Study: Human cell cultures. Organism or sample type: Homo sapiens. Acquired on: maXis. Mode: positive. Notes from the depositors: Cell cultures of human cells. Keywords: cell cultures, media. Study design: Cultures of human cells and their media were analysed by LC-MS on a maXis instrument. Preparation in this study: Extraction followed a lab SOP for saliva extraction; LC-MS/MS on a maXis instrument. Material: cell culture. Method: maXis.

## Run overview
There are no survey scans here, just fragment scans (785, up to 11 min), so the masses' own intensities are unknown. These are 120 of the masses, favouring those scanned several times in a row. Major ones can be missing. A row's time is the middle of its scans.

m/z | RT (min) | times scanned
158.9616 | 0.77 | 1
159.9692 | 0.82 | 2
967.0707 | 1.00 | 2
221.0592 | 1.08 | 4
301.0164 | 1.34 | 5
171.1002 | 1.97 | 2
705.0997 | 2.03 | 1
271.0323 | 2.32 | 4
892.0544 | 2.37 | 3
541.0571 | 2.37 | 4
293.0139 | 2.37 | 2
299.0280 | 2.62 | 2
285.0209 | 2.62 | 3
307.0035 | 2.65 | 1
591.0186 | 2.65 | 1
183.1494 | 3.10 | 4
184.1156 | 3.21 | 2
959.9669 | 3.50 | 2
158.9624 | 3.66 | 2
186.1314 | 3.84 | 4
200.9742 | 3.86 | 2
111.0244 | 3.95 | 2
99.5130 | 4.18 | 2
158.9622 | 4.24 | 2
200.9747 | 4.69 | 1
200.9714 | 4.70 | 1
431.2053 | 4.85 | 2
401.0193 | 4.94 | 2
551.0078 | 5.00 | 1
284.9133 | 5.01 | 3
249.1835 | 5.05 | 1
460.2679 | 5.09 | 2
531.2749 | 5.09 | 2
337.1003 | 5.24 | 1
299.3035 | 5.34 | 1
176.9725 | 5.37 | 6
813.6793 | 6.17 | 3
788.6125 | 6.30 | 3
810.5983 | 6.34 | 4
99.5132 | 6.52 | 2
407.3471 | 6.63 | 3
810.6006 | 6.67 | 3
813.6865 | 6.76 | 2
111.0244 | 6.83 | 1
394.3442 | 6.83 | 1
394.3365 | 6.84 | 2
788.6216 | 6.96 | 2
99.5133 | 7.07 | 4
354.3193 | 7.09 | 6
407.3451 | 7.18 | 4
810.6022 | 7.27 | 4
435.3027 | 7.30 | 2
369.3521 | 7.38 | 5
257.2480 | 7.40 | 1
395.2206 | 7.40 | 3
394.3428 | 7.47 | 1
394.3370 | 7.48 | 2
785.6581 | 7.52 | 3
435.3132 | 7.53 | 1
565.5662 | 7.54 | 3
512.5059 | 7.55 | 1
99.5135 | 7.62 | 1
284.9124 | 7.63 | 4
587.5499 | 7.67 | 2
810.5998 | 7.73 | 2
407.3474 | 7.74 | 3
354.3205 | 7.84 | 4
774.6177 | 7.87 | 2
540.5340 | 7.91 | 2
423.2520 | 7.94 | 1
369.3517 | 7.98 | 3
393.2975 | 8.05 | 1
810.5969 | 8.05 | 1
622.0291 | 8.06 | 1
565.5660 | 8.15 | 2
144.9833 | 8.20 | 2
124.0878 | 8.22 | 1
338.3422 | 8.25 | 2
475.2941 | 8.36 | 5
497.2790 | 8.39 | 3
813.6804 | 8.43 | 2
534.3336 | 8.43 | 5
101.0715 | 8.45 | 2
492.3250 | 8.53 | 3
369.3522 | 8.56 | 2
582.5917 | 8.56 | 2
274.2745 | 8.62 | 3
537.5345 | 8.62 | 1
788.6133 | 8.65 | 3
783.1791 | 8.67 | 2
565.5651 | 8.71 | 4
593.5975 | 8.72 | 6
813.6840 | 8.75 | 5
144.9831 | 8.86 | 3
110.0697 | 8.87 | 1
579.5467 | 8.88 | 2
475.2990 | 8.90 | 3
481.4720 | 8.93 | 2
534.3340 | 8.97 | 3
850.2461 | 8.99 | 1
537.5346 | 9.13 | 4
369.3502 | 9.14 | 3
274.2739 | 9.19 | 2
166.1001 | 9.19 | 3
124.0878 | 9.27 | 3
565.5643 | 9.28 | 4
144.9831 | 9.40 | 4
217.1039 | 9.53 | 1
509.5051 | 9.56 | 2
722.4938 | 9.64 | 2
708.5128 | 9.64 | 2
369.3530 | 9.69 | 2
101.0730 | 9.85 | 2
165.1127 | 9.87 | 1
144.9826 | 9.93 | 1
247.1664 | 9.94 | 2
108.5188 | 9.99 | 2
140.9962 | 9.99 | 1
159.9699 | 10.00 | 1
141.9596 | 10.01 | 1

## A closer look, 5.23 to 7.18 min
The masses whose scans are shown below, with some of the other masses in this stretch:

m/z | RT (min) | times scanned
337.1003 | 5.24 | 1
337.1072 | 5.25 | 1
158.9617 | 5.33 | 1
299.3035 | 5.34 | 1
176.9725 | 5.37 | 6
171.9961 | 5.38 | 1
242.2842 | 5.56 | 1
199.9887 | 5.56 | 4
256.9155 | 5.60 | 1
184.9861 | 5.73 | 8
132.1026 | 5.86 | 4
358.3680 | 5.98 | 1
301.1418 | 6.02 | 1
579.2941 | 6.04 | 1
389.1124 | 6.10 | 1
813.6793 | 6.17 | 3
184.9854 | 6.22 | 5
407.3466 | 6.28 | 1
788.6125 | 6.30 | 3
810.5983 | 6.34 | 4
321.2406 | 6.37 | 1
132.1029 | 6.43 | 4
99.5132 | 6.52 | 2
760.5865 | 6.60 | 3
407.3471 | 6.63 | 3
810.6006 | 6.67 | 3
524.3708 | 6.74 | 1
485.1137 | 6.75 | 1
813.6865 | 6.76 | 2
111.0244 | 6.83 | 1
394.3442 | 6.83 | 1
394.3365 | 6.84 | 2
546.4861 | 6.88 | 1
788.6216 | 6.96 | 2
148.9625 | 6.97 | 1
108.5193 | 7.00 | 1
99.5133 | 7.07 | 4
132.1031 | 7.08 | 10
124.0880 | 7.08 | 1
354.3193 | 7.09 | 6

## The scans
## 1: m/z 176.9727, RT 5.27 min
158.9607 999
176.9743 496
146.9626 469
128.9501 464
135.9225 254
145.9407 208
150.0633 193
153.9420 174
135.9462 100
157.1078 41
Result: CH7O6P2+; most likely CH6O6P2 as [M+H]+. No structure assigned. Estimated probability 0.73.
Peak formulas, by exact mass: 128.9501 = H3O4P2+ | 146.9626 = H5O5P2+ | 158.9607 = CH5O5P2+
Structure candidates for CH6O6P2 [M+H]+, most likely first: 0.49 Medronic acid, O=P(O)(O)CP(=O)(O)O | 0.51 other

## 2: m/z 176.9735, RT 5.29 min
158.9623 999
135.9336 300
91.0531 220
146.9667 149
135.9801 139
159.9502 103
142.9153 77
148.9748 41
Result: Tentatively Medronic acid, O=P(O)(O)CP(=O)(O)O (CH6O6P2, [M+H]+). Estimated probability 0.52.
Peak formulas, by exact mass: 158.9623 = CH5O5P2+
Structure candidates for CH6O6P2 [M+H]+, most likely first: 0.52 Medronic acid, O=P(O)(O)CP(=O)(O)O | 0.48 other

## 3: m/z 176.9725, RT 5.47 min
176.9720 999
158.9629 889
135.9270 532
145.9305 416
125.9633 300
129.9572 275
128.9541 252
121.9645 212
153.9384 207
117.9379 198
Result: Tentatively Medronic acid, O=P(O)(O)CP(=O)(O)O (CH6O6P2, [M+H]+).

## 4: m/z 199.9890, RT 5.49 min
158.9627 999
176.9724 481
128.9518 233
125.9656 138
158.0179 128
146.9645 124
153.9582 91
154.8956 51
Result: Reads as inorganic or metal-containing ion. Estimated probability 0.80.

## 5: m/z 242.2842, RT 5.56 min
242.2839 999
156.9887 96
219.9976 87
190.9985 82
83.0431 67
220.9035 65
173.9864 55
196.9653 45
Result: Tentative composition C16H36N+. A better scan would help confirm this.

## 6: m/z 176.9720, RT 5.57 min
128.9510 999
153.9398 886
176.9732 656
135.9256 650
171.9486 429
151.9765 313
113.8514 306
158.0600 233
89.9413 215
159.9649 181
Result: Tentative composition CH7O6P2+. Much of the strong signal is not assigned to this ion.

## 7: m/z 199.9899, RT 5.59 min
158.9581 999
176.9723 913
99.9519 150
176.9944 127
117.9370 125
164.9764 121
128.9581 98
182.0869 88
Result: Reads as inorganic or metal-containing ion. A better scan would help confirm this. Estimated probability 0.78.

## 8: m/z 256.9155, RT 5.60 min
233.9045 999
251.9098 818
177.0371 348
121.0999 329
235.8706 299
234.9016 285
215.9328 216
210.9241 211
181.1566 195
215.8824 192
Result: Reads as inorganic or metal-containing ion. A better scan would help confirm this. Estimated probability 0.56.

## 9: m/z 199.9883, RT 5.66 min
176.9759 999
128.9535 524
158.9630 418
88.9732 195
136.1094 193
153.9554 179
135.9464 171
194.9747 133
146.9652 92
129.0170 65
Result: Reads as inorganic or metal-containing ion. Estimated probability 0.80.

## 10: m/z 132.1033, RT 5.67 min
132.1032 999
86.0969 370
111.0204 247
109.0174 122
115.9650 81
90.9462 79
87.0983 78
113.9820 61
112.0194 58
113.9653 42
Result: C6H14NO2+; most likely C6H13NO2 as [M+H]+. No structure assigned.

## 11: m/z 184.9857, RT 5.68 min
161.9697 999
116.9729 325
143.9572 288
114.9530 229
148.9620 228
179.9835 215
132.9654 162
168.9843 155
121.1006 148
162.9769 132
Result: Reads as inorganic or metal-containing ion. Estimated probability 0.80.

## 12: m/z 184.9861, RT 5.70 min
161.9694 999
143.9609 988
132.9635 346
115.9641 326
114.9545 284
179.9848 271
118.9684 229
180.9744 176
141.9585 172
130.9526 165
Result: Reads as inorganic or metal-containing ion. Estimated probability 0.80.

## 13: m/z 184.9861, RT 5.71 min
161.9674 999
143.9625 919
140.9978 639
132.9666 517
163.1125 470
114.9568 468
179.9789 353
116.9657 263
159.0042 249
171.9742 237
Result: Reads as inorganic or metal-containing ion. Estimated probability 0.80.

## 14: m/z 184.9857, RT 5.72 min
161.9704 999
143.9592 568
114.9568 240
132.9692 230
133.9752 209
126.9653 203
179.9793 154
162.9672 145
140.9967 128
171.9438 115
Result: Reads as inorganic or metal-containing ion. Estimated probability 0.80.

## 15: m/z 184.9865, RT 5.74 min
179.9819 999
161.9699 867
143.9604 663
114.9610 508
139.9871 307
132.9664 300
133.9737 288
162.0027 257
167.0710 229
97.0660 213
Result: Reads as inorganic or metal-containing ion. A better scan would help confirm this. Estimated probability 0.78.

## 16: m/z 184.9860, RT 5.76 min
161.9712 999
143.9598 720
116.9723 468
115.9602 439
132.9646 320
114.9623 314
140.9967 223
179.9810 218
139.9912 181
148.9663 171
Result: Reads as inorganic or metal-containing ion. Estimated probability 0.80.

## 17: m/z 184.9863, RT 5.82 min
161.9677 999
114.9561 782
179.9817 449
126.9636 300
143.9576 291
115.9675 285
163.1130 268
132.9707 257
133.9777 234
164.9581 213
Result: Reads as inorganic or metal-containing ion. A better scan would help confirm this. Estimated probability 0.78.

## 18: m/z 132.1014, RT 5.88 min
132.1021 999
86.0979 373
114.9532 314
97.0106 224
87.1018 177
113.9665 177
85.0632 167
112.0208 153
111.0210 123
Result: Tentative composition C6H14NO2+. A better scan would help confirm this.

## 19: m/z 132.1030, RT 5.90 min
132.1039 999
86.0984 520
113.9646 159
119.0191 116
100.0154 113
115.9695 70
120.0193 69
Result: C6H14NO2+; most likely C6H13NO2 as [M+H]+. No structure assigned.

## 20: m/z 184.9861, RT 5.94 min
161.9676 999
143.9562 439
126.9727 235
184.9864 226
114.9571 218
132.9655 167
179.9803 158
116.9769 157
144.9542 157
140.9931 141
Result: Reads as inorganic or metal-containing ion. A better scan would help confirm this. Estimated probability 0.78.

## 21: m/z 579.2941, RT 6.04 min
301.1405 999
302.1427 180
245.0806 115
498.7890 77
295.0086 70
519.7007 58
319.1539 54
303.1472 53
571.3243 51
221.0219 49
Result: C32H44NaO8+; most likely C16H22O4 as [2M+Na]+. No structure assigned. Another ion of the same compound would help confirm this. Estimated probability 0.76.
Peak formulas, by exact mass: 301.1405 = C16H22NaO4+

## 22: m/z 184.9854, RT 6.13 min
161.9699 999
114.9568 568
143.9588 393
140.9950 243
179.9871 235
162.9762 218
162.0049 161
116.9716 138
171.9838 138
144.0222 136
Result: Reads as inorganic or metal-containing ion. A better scan would help confirm this. Estimated probability 0.72.

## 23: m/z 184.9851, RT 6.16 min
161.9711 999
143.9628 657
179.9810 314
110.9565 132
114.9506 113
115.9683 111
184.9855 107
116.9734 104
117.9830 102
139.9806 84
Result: Reads as inorganic or metal-containing ion. A better scan would help confirm this. Estimated probability 0.75.

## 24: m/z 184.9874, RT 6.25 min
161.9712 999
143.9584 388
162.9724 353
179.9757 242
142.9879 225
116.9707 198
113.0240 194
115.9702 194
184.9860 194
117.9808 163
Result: Reads as inorganic or metal-containing ion. A better scan would help confirm this. Estimated probability 0.78.

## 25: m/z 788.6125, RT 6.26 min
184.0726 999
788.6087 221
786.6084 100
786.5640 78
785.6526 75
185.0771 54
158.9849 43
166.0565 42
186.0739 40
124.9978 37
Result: C44H87NO8P+; most likely C44H86NO8P as [M+H]+. No structure assigned. A better scan would help confirm this. Estimated probability 0.82.
Peak formulas, by exact mass: 158.9849 = C5H4O4P+ | 184.0726 = C5H15NO4P+

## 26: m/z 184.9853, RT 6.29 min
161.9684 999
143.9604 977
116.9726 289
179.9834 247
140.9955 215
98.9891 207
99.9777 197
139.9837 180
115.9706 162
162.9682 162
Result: Reads as inorganic or metal-containing ion. A better scan would help confirm this. Estimated probability 0.73.

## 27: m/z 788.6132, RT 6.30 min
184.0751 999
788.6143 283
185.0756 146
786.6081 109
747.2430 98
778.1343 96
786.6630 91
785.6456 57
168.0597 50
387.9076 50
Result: C44H87NO8P+; most likely C44H86NO8P as [M+H]+. No structure assigned. A better scan would help confirm this. Estimated probability 0.85.

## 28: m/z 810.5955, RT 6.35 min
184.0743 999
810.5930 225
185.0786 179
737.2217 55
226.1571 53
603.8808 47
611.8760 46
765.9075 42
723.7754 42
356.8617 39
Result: Appears at about the same time as scan 25, and the two masses fit one molecule, C44H86NO8P, as [M+H]+ there and [M+Na]+ here. So this ion is probably C44H86NNaO8P+.

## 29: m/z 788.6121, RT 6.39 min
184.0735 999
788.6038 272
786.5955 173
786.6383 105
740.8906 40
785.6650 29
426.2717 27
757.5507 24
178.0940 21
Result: C44H87NO8P+; most likely C44H86NO8P as [M+H]+. No structure assigned. Estimated probability 0.93.
Peak formulas, by exact mass: 184.0735 = C5H15NO4P+

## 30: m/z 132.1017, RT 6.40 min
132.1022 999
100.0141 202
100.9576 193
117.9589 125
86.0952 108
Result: Composition C6H14NO2+; not identified further. A better scan would help confirm this.

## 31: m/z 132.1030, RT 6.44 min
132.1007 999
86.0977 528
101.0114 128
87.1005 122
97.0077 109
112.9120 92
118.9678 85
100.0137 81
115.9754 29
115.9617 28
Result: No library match. Tentative formulas, best first: C6H14NO2+ 0.09. Losses from the precursor: CH2O2 to 86.0977.

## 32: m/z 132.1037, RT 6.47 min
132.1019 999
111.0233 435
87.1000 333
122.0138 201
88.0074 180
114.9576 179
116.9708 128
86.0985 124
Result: Tentative composition C6H14NO2+. Much of the strong signal is not assigned to this ion.

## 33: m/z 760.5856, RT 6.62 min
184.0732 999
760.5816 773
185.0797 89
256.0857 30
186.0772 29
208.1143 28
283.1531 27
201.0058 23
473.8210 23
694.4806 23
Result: C42H83NO8P+; most likely C42H82NO8P as [M+H]+. No structure assigned. Estimated probability 0.95. Likely class: Glycerophospholipids.
Peak formulas, by exact mass: 184.0732 = C5H15NO4P+ | 185.0797 = C9H13O4+ | 760.5816 = precursor

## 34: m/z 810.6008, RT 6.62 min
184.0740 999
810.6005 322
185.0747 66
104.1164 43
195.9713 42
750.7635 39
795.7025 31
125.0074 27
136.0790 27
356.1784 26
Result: Probably PC 38:4, C46H84NO8P, as [M+H]+. Estimated probability 0.82.
Peak formulas, by exact mass: 184.0740 = C5H15NO4P+ | 810.6005 = precursor

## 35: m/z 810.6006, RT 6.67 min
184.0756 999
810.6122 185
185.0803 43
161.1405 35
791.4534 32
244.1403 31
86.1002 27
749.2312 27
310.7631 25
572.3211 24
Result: C46H85NO8P+; most likely C46H84NO8P as [M+H]+. No structure assigned. Estimated probability 0.96.

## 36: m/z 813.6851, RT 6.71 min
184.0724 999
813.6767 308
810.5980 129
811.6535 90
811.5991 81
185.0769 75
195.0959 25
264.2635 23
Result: Probably SM 42:2;O2, C47H93N2O6P, as [M+H]+. Estimated probability 0.88.
Peak formulas, by exact mass: 184.0724 = C5H15NO4P+

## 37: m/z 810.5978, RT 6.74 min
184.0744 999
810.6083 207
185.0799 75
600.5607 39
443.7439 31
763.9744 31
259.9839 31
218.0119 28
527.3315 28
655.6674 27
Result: Tentatively the lipid PC 38:4 (C46H84NO8P, [M+H]+). Estimated probability 0.57.
Peak formulas, by exact mass: 184.0744 = C5H15NO4P+ | 810.6083 = precursor

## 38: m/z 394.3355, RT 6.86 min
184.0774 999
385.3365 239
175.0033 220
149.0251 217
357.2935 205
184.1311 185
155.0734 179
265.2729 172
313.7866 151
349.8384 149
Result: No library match. Tentative formulas, best first: C24H44NO3+ 0.14.

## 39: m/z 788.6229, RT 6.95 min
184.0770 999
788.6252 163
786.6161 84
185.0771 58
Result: C44H87NO8P+; most likely C44H86NO8P as [M+H]+. No structure assigned. A better scan would help confirm this. Estimated probability 0.92.
Peak formulas, by exact mass: 184.0770 = C12H10NO+ | 788.6252 = precursor

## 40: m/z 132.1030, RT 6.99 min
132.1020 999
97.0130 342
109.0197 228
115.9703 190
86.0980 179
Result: C6H14NO2+; most likely C6H13NO2 as [M+H]+. No structure assigned.

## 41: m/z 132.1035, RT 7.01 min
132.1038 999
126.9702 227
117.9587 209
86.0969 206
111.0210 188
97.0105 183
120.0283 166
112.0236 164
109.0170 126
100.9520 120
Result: Tentative composition C6H14NO2+. Much of the strong signal is not assigned to this ion.

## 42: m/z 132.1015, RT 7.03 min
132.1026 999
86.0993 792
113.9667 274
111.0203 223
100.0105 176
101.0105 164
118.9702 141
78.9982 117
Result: Tentative composition C6H14NO2+. A better scan would help confirm this.

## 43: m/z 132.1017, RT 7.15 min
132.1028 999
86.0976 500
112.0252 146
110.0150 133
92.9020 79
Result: Tentative composition C6H14NO2+. Estimated probability 0.68.
Peak formulas, by exact mass: 86.0976 = C5H12N+ | 132.1028 = precursor
Structure candidates for C6H13NO2 [M+H]+, most likely first: 0.26 Isoleucine, CCC(C)C(N)C(=O)O | 0.74 other

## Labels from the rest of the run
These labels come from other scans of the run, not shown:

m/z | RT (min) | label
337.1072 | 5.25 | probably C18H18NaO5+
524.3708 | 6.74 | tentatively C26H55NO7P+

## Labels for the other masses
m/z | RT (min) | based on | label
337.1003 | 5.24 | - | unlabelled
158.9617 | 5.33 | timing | probably [M+H-H2O]+ of the molecule that gives 176.9725 (tentatively Medronic acid)
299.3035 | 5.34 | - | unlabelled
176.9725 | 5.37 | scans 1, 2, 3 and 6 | tentatively Medronic acid, CH6O6P2 [M+H]+
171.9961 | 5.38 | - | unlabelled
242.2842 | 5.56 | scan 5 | tentatively C16H36N+
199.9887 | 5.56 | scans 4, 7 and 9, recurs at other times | probably an inorganic or metal-containing ion (perhaps background, or a peak's tail)
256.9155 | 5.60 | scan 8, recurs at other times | probably an inorganic or metal-containing ion (perhaps background, or a peak's tail)
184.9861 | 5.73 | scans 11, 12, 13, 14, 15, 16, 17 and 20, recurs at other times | probably an inorganic or metal-containing ion (perhaps background, or a peak's tail)
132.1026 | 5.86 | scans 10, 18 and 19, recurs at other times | probably C6H13NO2 [M+H]+ (perhaps background, or a peak's tail)
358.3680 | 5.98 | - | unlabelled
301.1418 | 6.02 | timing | probably [M+Na]+ of the molecule that gives 579.2941 (C16H22O4)
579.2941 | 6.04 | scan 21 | probably C16H22O4 [2M+Na]+
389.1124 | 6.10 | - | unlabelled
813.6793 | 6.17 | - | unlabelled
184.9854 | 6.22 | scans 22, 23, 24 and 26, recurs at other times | probably an inorganic or metal-containing ion (perhaps background, or a peak's tail)
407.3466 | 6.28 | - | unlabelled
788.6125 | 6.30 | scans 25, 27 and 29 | probably C44H86NO8P [M+H]+
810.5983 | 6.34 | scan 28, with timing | probably [M+Na]+ of the molecule that gives 788.6125 (C44H86NO8P)
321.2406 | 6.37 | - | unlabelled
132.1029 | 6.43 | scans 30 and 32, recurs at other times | probably C6H14NO2+ (perhaps background, or a peak's tail)
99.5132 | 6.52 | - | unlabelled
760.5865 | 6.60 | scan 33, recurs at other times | probably C42H82NO8P [M+H]+ (perhaps background, or a peak's tail)
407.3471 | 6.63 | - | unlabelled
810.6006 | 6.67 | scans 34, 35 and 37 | likely PC 38:4, C46H84NO8P [M+H]+
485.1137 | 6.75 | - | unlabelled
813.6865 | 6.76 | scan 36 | likely SM 42:2;O2, C47H93N2O6P [M+H]+
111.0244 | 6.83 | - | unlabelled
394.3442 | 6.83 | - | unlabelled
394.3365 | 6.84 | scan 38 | unlabelled
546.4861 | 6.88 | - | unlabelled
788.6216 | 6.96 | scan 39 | probably C44H86NO8P [M+H]+
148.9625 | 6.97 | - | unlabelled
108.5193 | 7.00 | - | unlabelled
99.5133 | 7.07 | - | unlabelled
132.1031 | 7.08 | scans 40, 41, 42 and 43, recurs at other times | probably C6H13NO2 [M+H]+ (perhaps background, or a peak's tail)
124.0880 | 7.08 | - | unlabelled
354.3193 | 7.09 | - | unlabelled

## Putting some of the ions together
- At 5.37 min, 2 masses probably come from one molecule, tentatively Medronic acid (CH6O6P2): 176.9725 [M+H]+ and 158.9617 [M+H-H2O]+.
- At 6.04 min, 2 masses probably come from one molecule, C16H22O4: 579.2941 [2M+Na]+ and 301.1418 [M+Na]+.
- At 6.30 min, 2 masses probably come from one molecule, C44H86NO8P: 788.6125 [M+H]+ and 810.5983 [M+Na]+.